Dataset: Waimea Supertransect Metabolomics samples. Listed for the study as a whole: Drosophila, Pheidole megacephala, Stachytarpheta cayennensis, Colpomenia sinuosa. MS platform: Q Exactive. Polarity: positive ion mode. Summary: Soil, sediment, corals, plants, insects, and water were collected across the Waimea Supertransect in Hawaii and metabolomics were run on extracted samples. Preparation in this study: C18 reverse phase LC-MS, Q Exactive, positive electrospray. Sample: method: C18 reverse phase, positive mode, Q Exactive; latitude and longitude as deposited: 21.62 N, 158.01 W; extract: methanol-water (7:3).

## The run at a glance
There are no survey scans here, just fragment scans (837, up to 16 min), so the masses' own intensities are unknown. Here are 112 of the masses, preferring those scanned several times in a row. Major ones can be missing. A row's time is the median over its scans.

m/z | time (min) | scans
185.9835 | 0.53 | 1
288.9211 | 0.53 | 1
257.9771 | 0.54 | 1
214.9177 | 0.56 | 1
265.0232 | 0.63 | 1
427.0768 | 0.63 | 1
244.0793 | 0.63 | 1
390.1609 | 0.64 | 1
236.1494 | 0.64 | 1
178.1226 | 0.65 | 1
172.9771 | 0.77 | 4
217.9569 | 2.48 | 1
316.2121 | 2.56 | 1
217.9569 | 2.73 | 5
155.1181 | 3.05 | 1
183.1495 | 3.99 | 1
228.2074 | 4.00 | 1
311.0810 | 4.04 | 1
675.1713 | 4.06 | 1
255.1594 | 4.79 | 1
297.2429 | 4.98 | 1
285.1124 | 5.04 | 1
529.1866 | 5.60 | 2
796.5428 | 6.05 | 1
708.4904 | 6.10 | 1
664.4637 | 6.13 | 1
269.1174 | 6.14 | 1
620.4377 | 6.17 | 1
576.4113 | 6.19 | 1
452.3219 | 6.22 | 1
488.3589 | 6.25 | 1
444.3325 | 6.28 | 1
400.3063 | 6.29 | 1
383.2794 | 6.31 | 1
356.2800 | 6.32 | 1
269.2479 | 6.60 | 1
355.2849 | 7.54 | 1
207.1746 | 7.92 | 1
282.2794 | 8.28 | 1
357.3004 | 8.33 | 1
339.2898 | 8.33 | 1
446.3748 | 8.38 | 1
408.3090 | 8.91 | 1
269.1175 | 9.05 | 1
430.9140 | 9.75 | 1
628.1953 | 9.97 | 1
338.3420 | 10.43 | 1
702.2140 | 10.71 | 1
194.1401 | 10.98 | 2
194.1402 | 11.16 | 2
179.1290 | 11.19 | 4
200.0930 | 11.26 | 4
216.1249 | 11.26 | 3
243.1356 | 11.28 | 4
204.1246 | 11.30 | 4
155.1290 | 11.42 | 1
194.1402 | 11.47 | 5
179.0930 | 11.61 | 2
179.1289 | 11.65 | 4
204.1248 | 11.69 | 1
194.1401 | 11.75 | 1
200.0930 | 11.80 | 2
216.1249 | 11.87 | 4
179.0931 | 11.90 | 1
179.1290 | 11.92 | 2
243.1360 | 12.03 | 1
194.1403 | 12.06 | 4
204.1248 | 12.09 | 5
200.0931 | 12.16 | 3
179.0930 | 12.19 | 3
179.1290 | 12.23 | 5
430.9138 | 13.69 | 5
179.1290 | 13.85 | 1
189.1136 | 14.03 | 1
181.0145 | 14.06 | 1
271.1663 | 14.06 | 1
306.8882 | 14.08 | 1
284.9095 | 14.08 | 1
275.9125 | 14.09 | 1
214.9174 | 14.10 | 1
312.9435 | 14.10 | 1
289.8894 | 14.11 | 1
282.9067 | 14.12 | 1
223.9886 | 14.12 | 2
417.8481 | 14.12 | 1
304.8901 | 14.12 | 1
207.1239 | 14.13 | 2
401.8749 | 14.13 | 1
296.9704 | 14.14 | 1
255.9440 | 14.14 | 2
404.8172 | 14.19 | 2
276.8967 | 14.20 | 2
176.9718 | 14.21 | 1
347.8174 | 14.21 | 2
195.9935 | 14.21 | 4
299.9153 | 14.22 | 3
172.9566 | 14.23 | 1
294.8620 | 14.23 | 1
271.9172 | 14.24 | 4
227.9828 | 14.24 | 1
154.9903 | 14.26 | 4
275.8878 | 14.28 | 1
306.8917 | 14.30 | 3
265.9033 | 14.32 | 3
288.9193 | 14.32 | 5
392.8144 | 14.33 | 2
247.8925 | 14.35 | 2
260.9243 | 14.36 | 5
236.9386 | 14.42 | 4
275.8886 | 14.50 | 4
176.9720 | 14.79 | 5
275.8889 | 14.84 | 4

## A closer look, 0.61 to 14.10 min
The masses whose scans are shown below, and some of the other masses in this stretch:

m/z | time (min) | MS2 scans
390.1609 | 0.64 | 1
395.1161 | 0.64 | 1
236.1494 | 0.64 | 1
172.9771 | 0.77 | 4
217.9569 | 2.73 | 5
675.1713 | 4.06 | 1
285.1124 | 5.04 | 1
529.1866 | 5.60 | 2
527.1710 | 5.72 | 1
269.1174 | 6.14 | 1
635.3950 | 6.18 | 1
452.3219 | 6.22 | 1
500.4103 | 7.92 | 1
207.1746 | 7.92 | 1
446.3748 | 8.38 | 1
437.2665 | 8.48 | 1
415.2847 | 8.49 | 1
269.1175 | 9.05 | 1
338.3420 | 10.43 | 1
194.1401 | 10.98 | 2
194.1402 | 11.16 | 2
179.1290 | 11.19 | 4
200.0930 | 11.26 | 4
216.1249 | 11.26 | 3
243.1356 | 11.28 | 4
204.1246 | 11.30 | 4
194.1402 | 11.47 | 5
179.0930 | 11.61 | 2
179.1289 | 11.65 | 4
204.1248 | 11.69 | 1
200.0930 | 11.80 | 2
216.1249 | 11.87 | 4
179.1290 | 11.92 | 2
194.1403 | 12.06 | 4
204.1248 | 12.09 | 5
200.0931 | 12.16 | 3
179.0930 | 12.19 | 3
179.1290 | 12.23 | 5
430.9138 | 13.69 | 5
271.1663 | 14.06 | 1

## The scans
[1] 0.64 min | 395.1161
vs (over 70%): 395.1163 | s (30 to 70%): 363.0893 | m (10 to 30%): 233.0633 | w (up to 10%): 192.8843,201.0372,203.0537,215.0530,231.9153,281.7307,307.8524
Ion C13H24NaO12+, likely [M+Na]+ of C13H24O12; structure open.

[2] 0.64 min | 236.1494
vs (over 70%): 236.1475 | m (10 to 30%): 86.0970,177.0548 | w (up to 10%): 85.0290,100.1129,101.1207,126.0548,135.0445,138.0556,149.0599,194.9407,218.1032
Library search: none. No confident formula. By mass alone: 100.1129 C6H14N+, 86.0970 C5H12N+. Often a marker: 86.0970 (leucine or isoleucine immonium); isomers are possible.

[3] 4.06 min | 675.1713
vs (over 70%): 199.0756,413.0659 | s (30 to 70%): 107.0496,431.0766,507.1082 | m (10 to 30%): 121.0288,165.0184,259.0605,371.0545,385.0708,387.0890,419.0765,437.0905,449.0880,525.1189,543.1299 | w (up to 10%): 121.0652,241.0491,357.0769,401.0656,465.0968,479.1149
Assigned ions: 507.1082 C30H19O8+, 431.0766 C24H15O8+, 419.0765 C23H15O8+, 413.0659 C24H13O7+, 199.0756 C13H11O2+, 107.0496 C7H7O+. Ion C35H31O14+, likely [M+H]+ of C35H30O14; structure open.

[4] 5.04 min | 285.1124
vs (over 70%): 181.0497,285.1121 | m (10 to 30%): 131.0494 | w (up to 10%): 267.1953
Peaks explained: 181.0497 C9H9O4+, 131.0494 C9H7O+. Ion C17H17O4+, likely [M+H]+ of C17H16O4; structure open. Likely class: Flavonoids.

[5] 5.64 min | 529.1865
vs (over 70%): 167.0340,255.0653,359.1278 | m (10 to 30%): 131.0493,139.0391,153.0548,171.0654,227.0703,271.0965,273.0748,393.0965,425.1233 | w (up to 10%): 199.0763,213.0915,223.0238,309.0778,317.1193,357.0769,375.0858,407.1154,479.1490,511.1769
Assigned ions: 359.1278 C23H19O4+, 255.0653 C15H11O4+, 167.0340 C8H7O4+. Ion C31H29O8+, likely [M+H]+ of C31H28O8; structure open.

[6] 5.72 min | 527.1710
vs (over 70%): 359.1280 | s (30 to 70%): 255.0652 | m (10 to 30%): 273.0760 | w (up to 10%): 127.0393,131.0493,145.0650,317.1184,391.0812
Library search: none. Ranked ion formulas (unconfirmed): C31H27O8+ 0.62.

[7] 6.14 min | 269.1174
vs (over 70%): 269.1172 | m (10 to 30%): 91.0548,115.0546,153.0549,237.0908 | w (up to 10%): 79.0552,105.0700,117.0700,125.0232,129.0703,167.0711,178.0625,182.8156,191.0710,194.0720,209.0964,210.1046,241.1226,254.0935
Composition C17H17O3+; not identified further.

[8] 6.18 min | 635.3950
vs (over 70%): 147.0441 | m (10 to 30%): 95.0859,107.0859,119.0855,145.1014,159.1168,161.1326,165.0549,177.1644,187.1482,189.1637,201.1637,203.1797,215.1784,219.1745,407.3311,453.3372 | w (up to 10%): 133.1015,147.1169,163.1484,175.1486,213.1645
Assigned product ions: 407.3311 C29H43O+, 201.1637 C15H21+, 189.1637 C14H21+, 187.1482 C14H19+, 147.0441 C9H7O2+, 119.0855 C9H11+. Ion C39H55O7+, likely [M+H]+ of C39H54O7; structure open.

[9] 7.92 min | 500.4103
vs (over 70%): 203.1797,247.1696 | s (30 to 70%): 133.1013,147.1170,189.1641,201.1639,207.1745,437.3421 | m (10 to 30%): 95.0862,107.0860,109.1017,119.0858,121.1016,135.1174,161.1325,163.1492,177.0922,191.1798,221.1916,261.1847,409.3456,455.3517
Composition C32H54NO3+; not identified further.

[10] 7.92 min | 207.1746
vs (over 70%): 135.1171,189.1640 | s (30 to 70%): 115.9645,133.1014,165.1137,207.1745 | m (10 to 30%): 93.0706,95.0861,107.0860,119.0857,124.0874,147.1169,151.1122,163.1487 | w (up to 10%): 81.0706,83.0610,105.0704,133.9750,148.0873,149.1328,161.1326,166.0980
Composition C14H23O+; not identified further.

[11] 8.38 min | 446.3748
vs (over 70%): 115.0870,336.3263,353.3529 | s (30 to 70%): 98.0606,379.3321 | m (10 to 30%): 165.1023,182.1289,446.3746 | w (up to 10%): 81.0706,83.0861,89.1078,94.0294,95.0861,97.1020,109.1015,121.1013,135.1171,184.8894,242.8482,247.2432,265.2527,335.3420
Assigned product ions: 379.3321 C23H43N2O2+, 353.3529 C22H45N2O+, 336.3263 C22H42NO+, 115.0870 C5H11N2O+. Best ion formula, uncertain: C27H48N3O2+.

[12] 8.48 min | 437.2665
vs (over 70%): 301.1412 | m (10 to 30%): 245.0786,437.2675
Ion C26H38NaO4+, likely [M+Na]+ of C26H38O4; structure open.

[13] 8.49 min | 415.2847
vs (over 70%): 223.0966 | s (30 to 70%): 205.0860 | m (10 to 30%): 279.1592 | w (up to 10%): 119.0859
Comes out with scan 12, and the two masses fit one molecule, C26H38O4, as [M+Na]+ there and [M+H]+ here. So this ion is probably C26H39O4+.
Possible structures for C26H38O4 [M+H]+ (probability):
- C=C(C)CCC(Cc1c(O)cc(O)c(C(=O)C(C)CC)c1O)C(C)=CCC=C(C)C, p=10%
- C=C1C(Cc2c(O)cc(O)c(C(=O)C(C)CC)c2O)CCC(C)(C)C1CC=C(C)C, p=3%
- none of these, p=87%

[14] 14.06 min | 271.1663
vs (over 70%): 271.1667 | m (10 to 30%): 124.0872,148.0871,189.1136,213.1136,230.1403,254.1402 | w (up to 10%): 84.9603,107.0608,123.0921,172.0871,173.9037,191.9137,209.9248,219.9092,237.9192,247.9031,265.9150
Composition C14H19N6+; not identified further. This ion alone may not settle the call.

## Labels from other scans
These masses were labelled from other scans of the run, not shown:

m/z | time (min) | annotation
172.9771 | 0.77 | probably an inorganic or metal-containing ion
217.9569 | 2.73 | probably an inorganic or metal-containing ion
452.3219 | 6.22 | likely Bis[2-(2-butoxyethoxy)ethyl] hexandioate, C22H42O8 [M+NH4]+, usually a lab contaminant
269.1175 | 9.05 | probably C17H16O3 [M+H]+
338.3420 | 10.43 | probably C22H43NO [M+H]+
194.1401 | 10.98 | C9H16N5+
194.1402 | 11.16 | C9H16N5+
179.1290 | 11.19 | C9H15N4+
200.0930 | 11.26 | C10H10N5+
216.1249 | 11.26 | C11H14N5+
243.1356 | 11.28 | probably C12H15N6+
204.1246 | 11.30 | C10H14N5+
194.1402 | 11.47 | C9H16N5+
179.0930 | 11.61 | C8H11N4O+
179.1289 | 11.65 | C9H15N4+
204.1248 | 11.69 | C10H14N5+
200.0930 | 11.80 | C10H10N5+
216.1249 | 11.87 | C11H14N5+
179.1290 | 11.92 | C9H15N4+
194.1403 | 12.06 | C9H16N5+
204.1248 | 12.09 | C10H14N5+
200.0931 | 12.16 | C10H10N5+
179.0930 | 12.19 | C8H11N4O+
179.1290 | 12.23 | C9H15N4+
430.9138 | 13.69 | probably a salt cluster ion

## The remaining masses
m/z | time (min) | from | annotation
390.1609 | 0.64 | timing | probably [M+NH4]+ of the molecule that gives 395.1161 (C13H24O12)
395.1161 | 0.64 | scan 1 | probably C13H24O12 [M+Na]+
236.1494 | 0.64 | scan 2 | unknown
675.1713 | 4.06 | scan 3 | probably C35H30O14 [M+H]+
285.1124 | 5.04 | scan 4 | probably C17H16O4 [M+H]+
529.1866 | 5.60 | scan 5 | probably C31H28O8 [M+H]+
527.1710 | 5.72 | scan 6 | unknown
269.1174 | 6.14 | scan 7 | C17H17O3+
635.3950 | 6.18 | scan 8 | probably C39H54O7 [M+H]+
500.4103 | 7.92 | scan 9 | C32H54NO3+
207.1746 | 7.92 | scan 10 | C14H23O+
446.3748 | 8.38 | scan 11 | tentatively C27H48N3O2+
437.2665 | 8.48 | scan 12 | probably C26H38O4 [M+Na]+
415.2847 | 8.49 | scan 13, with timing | probably [M+H]+ of the molecule that gives 437.2665 (C26H38O4)
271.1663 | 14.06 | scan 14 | probably C14H19N6+

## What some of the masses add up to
- At 0.64 min, 2 masses probably come from one molecule, C13H24O12: 395.1161 [M+Na]+ and 390.1609 [M+NH4]+.
- At 8.48 min, 2 masses probably come from one molecule, C26H38O4: 437.2665 [M+Na]+ and 415.2847 [M+H]+.